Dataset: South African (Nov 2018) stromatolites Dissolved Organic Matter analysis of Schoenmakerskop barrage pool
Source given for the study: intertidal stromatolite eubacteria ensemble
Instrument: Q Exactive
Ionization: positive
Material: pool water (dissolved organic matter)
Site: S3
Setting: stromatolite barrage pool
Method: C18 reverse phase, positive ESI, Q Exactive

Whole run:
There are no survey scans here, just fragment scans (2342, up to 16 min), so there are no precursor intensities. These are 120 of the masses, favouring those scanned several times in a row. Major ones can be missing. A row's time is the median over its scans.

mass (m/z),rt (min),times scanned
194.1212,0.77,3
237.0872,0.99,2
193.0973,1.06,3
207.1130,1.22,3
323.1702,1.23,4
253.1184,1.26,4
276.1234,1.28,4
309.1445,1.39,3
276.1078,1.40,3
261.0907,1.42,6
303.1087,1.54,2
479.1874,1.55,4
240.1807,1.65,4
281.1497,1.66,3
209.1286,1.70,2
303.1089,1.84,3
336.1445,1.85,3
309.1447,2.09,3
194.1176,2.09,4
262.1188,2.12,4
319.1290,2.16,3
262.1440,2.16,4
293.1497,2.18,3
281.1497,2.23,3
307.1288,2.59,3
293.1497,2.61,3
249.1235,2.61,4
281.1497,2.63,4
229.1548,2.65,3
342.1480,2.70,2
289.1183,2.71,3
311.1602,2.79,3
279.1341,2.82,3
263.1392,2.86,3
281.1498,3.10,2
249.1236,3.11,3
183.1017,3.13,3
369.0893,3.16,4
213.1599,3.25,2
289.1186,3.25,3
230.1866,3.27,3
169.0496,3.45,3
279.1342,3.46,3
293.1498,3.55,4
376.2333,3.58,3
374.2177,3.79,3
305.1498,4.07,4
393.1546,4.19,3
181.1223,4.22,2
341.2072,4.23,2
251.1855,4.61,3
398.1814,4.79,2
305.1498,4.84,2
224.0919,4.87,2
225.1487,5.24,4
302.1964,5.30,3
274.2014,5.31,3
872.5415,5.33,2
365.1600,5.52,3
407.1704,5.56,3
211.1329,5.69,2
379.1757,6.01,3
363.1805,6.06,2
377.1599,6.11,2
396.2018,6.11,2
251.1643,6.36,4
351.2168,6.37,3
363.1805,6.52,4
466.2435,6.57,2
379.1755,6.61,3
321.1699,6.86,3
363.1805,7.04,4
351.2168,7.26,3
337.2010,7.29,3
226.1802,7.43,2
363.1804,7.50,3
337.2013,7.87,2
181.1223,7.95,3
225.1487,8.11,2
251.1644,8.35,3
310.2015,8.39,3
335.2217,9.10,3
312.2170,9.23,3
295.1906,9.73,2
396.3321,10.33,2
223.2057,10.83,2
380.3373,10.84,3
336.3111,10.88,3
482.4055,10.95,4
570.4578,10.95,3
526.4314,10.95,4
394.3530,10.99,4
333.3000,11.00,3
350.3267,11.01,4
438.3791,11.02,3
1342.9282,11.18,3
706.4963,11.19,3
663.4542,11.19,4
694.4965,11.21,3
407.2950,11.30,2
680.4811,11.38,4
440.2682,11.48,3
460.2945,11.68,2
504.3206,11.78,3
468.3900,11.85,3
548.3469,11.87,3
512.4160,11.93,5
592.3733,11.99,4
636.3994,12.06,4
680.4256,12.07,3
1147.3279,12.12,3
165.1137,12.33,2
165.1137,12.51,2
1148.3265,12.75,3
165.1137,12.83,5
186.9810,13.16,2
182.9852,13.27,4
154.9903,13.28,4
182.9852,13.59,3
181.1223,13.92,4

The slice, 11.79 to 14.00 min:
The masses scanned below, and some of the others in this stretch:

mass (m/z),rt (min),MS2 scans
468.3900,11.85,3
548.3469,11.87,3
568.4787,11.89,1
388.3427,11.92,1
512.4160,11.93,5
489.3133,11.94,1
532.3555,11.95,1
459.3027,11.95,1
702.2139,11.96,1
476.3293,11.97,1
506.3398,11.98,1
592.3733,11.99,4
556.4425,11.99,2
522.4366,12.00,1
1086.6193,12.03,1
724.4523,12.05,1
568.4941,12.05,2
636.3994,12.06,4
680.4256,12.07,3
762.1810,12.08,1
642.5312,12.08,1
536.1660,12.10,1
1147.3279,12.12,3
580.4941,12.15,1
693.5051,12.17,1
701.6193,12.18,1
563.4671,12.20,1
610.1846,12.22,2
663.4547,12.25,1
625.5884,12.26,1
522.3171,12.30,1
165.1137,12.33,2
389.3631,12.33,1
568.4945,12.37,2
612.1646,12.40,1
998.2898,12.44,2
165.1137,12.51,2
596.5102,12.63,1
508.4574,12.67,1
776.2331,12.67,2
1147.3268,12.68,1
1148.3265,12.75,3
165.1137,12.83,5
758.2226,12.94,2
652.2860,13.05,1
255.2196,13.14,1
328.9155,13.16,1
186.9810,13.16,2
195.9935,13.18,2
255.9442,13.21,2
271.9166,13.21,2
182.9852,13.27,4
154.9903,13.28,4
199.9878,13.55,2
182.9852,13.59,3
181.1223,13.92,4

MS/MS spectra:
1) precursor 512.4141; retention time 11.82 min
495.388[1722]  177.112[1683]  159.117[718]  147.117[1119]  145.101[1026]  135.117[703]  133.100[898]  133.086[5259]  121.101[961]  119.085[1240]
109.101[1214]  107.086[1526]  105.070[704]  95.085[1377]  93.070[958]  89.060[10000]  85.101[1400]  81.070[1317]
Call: Likely formula C26H54O8 ([M+NH4]+, ion C26H58NO8+). (p = 0.90).
Annotated peaks: 81.070 C6H9+; 85.101 C6H13+; 89.060 C4H9O2+; 93.070 C7H9+; 95.085 C7H11+; 105.070 C8H9+; 107.086 C8H11+; 109.101 C8H13+; 119.085 C9H11+; 135.117 C10H15+; 145.101 C11H13+; 147.117 C11H15+; 159.117 C12H15+; 177.112 C8H17O4+; 495.388 C26H55O8+ (NH3 lost)

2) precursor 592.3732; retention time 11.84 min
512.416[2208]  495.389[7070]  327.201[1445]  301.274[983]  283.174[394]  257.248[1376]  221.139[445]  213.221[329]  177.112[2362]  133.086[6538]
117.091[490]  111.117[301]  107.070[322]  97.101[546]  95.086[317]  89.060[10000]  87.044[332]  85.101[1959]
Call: Tentatively CCCCCCCCCCCCOCCOCCOCCOCCOCCOCCOCCOS(=O)(=O)O or a related isomer (C26H54O11S, [M+NH4]+). (p = 0.57). Class: Organic sulfuric acids and derivatives.
Annotated peaks: 85.101 C6H13+; 89.060 C4H9O2+; 97.101 C7H13+; 117.091 C6H13O2+; 177.112 C8H17O4+; 257.248 C16H33O2+; 301.274 C18H37O3+; 327.201 C14H31O8+; 495.389 C26H55O8+ (H3NO3S lost)

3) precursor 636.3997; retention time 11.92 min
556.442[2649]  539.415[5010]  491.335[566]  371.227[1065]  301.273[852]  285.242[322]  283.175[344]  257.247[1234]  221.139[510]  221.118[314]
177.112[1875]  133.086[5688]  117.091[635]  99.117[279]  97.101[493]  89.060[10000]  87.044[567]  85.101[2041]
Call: Likely CCCCCCCCCCCCOCCOCCOCCOCCOCCOCCOCCOCCOS(=O)(=O)O or a close isomer (C28H58O12S, [M+NH4]+). (p = 0.72).
Annotated peaks: 85.101 C6H13+; 87.044 C4H7O2+; 89.060 C4H9O2+; 97.101 C7H13+; 117.091 C6H13O2+; 177.112 C8H17O4+; 221.139 C10H21O5+; 257.247 C16H33O2+; 301.273 C18H37O3+; 371.227 C16H35O9+; 539.415 C28H59O9+ (H3NO3S lost)

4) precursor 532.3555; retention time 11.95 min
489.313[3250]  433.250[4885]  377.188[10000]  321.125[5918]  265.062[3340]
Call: Candidate ion formulas, none certain: C31H51NO4P+ 0.44.

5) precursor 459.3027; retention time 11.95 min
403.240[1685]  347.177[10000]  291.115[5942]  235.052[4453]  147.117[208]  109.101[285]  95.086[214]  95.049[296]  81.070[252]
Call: Likely formula C28H43O3P ([M+H]+, ion C28H44O3P+). (p = 0.89). Class: Benzene and substituted derivatives.
Chance of each structure for C28H43O3P [M+H]+: bis(2,4-ditert-butylphenyl) hydrogen phosphite, CC(C)(C)c1ccc(OP(O)Oc2ccc(C(C)(C)C)cc2C(C)(C)C)c(C(C)(C)C)c1: 0.49; bis(3,5-ditert-butylphenyl) hydrogen phosphite, CC(C)(C)c1cc(OP(O)Oc2cc(C(C)(C)C)cc(C(C)(C)C)c2)cc(C(C)(C)C)c1: 0.03; bis(3,4-ditert-butylphenyl) hydrogen phosphite, CC(C)(C)c1ccc(OP(O)Oc2ccc(C(C)(C)C)c(C(C)(C)C)c2)cc1C(C)(C)C: 0.03; other: 0.45
Annotated peaks: 235.052 C12H12O3P+; 291.115 C16H20O3P+; 347.177 C20H28O3P+; 403.240 C24H36O3P+ (C4H8 lost)

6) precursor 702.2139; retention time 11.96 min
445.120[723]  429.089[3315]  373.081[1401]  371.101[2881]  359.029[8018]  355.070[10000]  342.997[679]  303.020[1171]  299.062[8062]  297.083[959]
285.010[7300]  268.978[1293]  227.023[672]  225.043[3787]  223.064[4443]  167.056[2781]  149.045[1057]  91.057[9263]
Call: Reads as siloxane background ion. (p = 0.95)

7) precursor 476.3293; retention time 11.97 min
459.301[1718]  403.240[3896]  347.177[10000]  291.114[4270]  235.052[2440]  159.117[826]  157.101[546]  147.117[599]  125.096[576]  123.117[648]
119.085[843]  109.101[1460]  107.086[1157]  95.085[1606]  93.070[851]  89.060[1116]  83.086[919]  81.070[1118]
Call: Appears at about the same time as scan 5, and together they fit one molecule, C28H43O3P, as [M+H]+ there and [M+NH4]+ here. That would make the ion C28H47NO3P+.
Annotated peaks: 81.070 C6H9+; 83.086 C6H11+; 93.070 C7H9+; 95.085 C7H11+; 107.086 C8H11+; 109.101 C8H13+; 119.085 C9H11+; 123.117 C9H15+; 147.117 C11H15+; 157.101 C12H13+; 159.117 C12H15+; 235.052 C12H12O3P+; 291.114 C16H20O3P+; 347.177 C20H28O3P+; 403.240 C24H36O3P+ (C4H11N lost)

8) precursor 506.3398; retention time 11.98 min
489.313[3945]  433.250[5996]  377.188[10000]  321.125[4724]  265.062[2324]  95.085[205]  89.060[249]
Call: [M+NH4]+ of C29H45O4P; best candidate, uncertain: bis(2,4-ditert-butylphenyl) methyl phosphate, COP(=O)(Oc1ccc(C(C)(C)C)cc1C(C)(C)C)Oc1ccc(C(C)(C)C)cc1C(C)(C)C. (p = 0.64).
Chance of each structure for C29H45O4P [M+NH4]+: bis(2,4-ditert-butylphenyl) methyl phosphate, COP(=O)(Oc1ccc(C(C)(C)C)cc1C(C)(C)C)Oc1ccc(C(C)(C)C)cc1C(C)(C)C: 0.64; other: 0.36
Annotated peaks: 265.062 C13H14O4P+; 321.125 C17H22O4P+; 377.188 C21H30O4P+; 433.250 C25H38O4P+ (C4H11N lost); 489.313 C29H46O4P+ (NH3 lost)

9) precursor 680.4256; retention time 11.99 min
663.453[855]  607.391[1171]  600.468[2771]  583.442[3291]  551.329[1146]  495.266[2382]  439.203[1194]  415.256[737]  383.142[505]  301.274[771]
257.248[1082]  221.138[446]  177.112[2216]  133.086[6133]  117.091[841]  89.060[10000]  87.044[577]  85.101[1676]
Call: Tentatively CCCCCCCCCCCCOCCOCCOCCOCCOCCOCCOCCOCCOCCOS(=O)(=O)O or a related isomer (C30H62O13S, [M+NH4]+). (p = 0.58). Class: Organic sulfuric acids and derivatives.
Annotated peaks: 85.101 C6H13+; 87.044 C4H7O2+; 89.060 C4H9O2+; 117.091 C6H13O2+; 177.112 C8H17O4+; 221.138 C10H21O5+; 257.248 C16H33O2+; 301.274 C18H37O3+; 583.442 C30H63O10+ (H3NO3S lost)

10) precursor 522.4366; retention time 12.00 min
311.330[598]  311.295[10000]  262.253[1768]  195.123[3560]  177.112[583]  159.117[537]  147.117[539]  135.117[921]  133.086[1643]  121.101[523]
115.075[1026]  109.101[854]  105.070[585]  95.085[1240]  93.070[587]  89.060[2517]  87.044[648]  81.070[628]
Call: Ion formula C28H60NO7+; adduct and structure open. (p = 0.98).
Annotated peaks: 81.070 C6H9+; 87.044 C4H7O2+; 93.070 C7H9+; 95.085 C7H11+; 105.070 C8H9+; 109.101 C8H13+; 115.075 C6H11O2+; 135.117 C10H15+; 147.117 C11H15+; 159.117 C12H15+; 195.123 C8H19O5+; 262.253 C18H32N+; 311.330 C21H43O+

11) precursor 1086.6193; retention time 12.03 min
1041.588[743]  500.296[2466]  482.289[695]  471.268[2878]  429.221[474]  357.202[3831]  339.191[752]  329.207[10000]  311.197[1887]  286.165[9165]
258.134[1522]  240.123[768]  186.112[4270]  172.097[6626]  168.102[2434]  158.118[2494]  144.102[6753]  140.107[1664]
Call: Tentatively CCC1NC(=O)C(C)OC(=O)C(C(C)C)NC(=O)C(C(C)C)OC(=O)C(C(C)C)NC(=O)C(C)OC(=O)C(C(C)C)NC(=O)C(C(C)C)OC(=O)C(C(C)C)NC(=O)C(C)OC(=O)C(C)NC(=O)C(C(C)C)OC1=O or a related isomer (C51H84N6O18, [M+NH4]+). (p = 0.51). Class: Peptidomimetics.
Annotated peaks: 140.107 C8H14NO+; 144.102 C7H14NO2+; 158.118 C8H16NO2+; 168.102 C9H14NO2+; 172.097 C8H14NO3+; 186.112 C9H16NO3+; 240.123 C12H18NO4+; 286.165 C14H24NO5+; 329.207 C16H29N2O5+; 339.191 C17H27N2O5+; 429.221 C32H29O+; 471.268 C35H35O+

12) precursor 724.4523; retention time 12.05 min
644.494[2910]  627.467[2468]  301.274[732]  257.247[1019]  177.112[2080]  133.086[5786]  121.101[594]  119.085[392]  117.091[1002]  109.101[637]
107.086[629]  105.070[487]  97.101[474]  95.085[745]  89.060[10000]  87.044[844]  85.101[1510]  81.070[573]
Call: Tentatively CCCCCCCCCCCCOCCOCCOCCOCCOCCOCCOCCOCCOCCOCCOS(=O)(=O)O or a related isomer (C32H66O14S, [M+NH4]+). (p = 0.65).
Annotated peaks: 81.070 C6H9+; 85.101 C6H13+; 87.044 C4H7O2+; 89.060 C4H9O2+; 95.085 C7H11+; 97.101 C7H13+; 105.070 C8H9+; 107.086 C8H11+; 109.101 C8H13+; 117.091 C6H13O2+; 177.112 C8H17O4+; 257.247 C16H33O2+; 301.274 C18H37O3+; 627.467 C32H67O11+ (H3NO3S lost)

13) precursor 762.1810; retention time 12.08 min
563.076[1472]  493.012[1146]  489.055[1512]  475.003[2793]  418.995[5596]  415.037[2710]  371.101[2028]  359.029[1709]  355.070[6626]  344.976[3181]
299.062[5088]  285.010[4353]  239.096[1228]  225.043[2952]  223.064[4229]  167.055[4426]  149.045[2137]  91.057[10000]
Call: Reads as siloxane background ion. (p = 0.95)

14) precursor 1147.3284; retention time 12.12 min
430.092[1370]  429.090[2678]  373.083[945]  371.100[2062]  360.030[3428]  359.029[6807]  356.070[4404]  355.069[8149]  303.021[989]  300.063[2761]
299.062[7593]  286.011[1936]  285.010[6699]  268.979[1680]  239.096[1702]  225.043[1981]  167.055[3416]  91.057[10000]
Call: Reads as siloxane background ion. (p = 0.95)

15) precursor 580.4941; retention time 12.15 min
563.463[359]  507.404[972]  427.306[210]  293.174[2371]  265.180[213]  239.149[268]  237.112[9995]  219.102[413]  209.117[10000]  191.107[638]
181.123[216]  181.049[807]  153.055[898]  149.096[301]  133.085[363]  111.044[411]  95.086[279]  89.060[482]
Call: Likely formula C35H62O5 ([M+NH4]+, ion C35H66NO5+). (p = 0.86).
Annotated peaks: 111.044 C6H7O2+; 153.055 C8H9O3+; 181.049 C9H9O4+; 191.107 C12H15O2+; 209.117 C12H17O3+; 219.102 C13H15O3+; 237.112 C13H17O4+; 293.174 C17H25O4+; 507.404 C31H55O5+ (C4H11N lost)

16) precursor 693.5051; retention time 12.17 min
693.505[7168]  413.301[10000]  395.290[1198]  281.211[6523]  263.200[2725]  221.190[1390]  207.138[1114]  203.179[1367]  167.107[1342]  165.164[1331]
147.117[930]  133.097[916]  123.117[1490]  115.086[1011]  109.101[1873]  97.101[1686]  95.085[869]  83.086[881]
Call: Tentative composition C39H69N2O8+. A better scan would help confirm this. (p = 0.75).
Annotated peaks: 83.086 C6H11+; 95.085 C7H11+; 97.101 C7H13+; 109.101 C8H13+; 115.086 C5H11N2O+; 123.117 C9H15+; 147.117 C11H15+; 165.164 C12H21+; 167.107 C10H15O2+; 203.179 C15H23+; 207.138 C13H19O2+; 221.190 C15H25O+; 263.200 C17H27O2+; 281.211 C17H29O3+; 395.290 C22H39N2O4+; 413.301 C22H41N2O5+; 693.505 precursor

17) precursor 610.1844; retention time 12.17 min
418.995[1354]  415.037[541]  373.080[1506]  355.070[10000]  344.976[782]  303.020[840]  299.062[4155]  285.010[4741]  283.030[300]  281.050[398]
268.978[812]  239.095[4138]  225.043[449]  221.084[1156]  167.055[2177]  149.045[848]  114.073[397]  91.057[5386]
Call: Reads as siloxane background ion. (p = 0.95)

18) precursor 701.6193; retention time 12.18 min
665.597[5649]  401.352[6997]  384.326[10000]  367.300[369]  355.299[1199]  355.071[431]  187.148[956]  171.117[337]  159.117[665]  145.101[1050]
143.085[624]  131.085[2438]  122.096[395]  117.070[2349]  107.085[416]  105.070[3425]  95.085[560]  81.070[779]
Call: Tentatively CCCCCCC(O)CCCCCCCCCCC(=O)NCc1cccc(CNC(=O)CCCCCCCCCCC(O)CCCCCC)c1 or a related isomer (C44H80N2O4, [M+H]+). (p = 0.52).
Annotated peaks: 81.070 C6H9+; 95.085 C7H11+; 105.070 C8H9+; 107.085 C8H11+; 117.070 C9H9+; 131.085 C10H11+; 143.085 C11H11+; 145.101 C11H13+; 159.117 C12H15+; 187.148 C14H19+; 355.299 C25H39O+; 384.326 C26H42NO+; 401.352 C26H45N2O+; 665.597 C44H77N2O2+ (2 H2O lost)

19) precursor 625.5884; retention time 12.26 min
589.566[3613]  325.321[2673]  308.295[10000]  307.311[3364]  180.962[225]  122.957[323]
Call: Tentatively CCCCCCC(O)CCCCCCCCCCC(=O)NCCNC(=O)CCCCCCCCCCC(O)CCCCCC or a related isomer (C38H76N2O4, [M+H]+). (p = 0.55).
Annotated peaks: 307.311 C20H39N2+; 308.295 C20H38NO+; 325.321 C20H41N2O+; 589.566 C38H73N2O2+ (2 H2O lost)

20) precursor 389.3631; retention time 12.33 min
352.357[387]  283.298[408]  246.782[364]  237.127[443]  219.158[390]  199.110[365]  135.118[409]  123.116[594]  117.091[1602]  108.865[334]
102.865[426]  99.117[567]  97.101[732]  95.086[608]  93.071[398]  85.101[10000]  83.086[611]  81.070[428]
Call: Likely formula C23H48O4 ([M+H]+, ion C23H49O4+). (p = 0.88).
Chance of each structure for C23H48O4 [M+H]+: CCCCCCCCCCCCCCOCC(C)OCC(C)OCC(C)O: 0.06; 2-[2-(2-heptadecoxyethoxy)ethoxy]ethanol, CCCCCCCCCCCCCCCCCOCCOCCOCCO: 0.04; other: 0.90
Annotated peaks: 81.070 C6H9+; 83.086 C6H11+; 85.101 C6H13+; 95.086 C7H11+; 97.101 C7H13+; 99.117 C7H15+; 117.091 C6H13O2+; 123.116 C9H15+; 135.118 C10H15+

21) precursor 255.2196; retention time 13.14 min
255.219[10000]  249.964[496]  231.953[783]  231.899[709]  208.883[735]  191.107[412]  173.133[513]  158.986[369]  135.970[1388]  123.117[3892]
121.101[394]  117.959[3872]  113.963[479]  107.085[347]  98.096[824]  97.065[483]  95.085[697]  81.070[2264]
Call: By mass alone: 98.096 C6H12N+.

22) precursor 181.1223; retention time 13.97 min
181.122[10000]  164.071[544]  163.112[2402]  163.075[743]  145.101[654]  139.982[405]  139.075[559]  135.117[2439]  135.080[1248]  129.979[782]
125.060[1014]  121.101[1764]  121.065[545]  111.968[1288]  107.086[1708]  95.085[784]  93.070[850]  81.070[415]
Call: Likely Dihydroactinidiolide, CC1(C)CCCC2(C)OC(=O)C=C12 or a close isomer (C11H16O2, [M+H]+). (p = 0.74). Class: Benzofurans.
Chance of each structure for C11H16O2 [M+H]+: Dihydroactinidiolide, CC1(C)CCCC2(C)OC(=O)C=C12: 0.50; other: 0.50
Annotated peaks: 81.070 C6H9+; 93.070 C7H9+ (C4H8O2 lost); 95.085 C7H11+ (C4H6O2 lost); 107.086 C8H11+ (C3H6O2 lost); 121.065 C8H9O+ (C3H8O lost); 125.060 C7H9O2+ (C4H8 lost); 135.080 C9H11O+ (C2H6O lost); 135.117 C10H15+ (CH2O2 lost); 139.075 C8H11O2+ (C3H6 lost); 145.101 C11H13+ (2 H2O lost); 163.112 C11H15O+ (H2O lost); 181.122 precursor

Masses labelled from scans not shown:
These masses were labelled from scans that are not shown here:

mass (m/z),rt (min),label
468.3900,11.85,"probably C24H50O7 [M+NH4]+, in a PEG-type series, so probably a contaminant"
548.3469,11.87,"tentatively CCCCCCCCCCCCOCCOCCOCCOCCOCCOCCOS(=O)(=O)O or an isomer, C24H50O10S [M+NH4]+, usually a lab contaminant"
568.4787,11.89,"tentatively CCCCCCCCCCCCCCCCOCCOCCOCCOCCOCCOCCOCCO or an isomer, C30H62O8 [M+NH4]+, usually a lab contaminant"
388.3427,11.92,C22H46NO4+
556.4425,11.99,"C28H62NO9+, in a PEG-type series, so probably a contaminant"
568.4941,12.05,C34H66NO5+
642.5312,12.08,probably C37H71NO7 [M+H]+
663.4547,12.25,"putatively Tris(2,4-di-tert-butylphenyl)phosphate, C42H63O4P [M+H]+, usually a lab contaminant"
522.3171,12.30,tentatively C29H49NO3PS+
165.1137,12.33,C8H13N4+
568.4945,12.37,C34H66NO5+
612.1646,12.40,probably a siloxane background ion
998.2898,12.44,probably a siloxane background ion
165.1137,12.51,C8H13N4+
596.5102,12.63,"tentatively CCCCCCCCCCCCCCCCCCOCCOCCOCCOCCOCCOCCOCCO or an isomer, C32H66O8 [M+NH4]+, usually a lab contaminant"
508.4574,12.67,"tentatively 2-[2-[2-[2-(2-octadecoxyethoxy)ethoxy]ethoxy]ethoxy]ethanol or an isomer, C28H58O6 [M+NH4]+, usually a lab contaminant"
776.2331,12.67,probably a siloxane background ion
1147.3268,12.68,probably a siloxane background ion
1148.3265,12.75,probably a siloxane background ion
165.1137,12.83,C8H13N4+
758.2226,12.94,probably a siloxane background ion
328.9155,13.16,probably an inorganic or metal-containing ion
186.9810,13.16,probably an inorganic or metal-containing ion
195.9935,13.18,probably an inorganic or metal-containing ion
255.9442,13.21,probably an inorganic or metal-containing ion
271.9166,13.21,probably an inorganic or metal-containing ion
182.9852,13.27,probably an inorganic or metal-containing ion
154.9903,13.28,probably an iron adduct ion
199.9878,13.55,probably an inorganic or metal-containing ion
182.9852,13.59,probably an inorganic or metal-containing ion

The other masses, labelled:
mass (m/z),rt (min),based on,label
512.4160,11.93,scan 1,"probably C26H54O8 [M+NH4]+, in a PEG-type series, so probably a contaminant"
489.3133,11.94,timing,"probably [M+H]+ of the molecule that gives 506.3398 (tentatively bis(2,4-ditert-butylphenyl) methyl phosphate), usually a lab contaminant"
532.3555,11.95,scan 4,unassigned
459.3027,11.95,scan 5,probably C28H43O3P [M+H]+
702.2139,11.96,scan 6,probably a siloxane background ion
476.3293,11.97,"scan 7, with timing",probably [M+NH4]+ of the molecule that gives 459.3027 (C28H43O3P)
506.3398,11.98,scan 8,"tentatively bis(2,4-ditert-butylphenyl) methyl phosphate, C29H45O4P [M+NH4]+, usually a lab contaminant"
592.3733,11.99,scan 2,"tentatively CCCCCCCCCCCCOCCOCCOCCOCCOCCOCCOCCOS(=O)(=O)O or an isomer, C26H54O11S [M+NH4]+, usually a lab contaminant"
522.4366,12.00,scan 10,C28H60NO7+
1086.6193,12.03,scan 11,"tentatively CCC1NC(=O)C(C)OC(=O)C(C(C)C)NC(=O)C(C(C)C)OC(=O)C(C(C)C)NC(=O)C(C)OC(=O)C(C(C)C)NC(=O)C(C(C)C)OC(=O)C(C(C)C)NC(=O)C(C)OC(=O)C(C)NC(=O)C(C(C)C)OC1=O or an isomer, C51H84N6O18 [M+NH4]+"
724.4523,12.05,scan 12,"tentatively CCCCCCCCCCCCOCCOCCOCCOCCOCCOCCOCCOCCOCCOCCOS(=O)(=O)O or an isomer, C32H66O14S [M+NH4]+, usually a lab contaminant"
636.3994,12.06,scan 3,"likely CCCCCCCCCCCCOCCOCCOCCOCCOCCOCCOCCOCCOS(=O)(=O)O or an isomer, C28H58O12S [M+NH4]+, usually a lab contaminant"
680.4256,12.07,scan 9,"tentatively CCCCCCCCCCCCOCCOCCOCCOCCOCCOCCOCCOCCOCCOS(=O)(=O)O or an isomer, C30H62O13S [M+NH4]+, usually a lab contaminant"
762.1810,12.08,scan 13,probably a siloxane background ion
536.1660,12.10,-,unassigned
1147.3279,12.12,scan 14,probably a siloxane background ion
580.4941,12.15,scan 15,probably C35H62O5 [M+NH4]+
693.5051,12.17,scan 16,tentatively C39H69N2O8+
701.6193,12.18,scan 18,"tentatively CCCCCCC(O)CCCCCCCCCCC(=O)NCc1cccc(CNC(=O)CCCCCCCCCCC(O)CCCCCC)c1 or an isomer, C44H80N2O4 [M+H]+, usually a lab contaminant"
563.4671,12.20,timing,probably [M+H]+ of the molecule that gives 580.4941 (C35H62O5)
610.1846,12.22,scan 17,probably a siloxane background ion
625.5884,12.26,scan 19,"tentatively CCCCCCC(O)CCCCCCCCCCC(=O)NCCNC(=O)CCCCCCCCCCC(O)CCCCCC or an isomer, C38H76N2O4 [M+H]+, usually a lab contaminant"
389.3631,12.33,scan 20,probably C23H48O4 [M+H]+
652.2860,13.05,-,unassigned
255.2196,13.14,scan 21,unassigned
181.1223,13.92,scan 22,"likely Dihydroactinidiolide or an isomer, C11H16O2 [M+H]+"

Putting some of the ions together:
- At 11.95 min, 2 masses probably come from one molecule, C28H43O3P: 459.3027 [M+H]+ and 476.3293 [M+NH4]+.
- At 11.98 min, 2 masses probably come from one molecule, tentatively bis(2,4-ditert-butylphenyl) methyl phosphate (C29H45O4P), usually a lab contaminant: 506.3398 [M+NH4]+ and 489.3133 [M+H]+.
- At 12.15 min, 2 masses probably come from one molecule, C35H62O5: 580.4941 [M+NH4]+ and 563.4671 [M+H]+.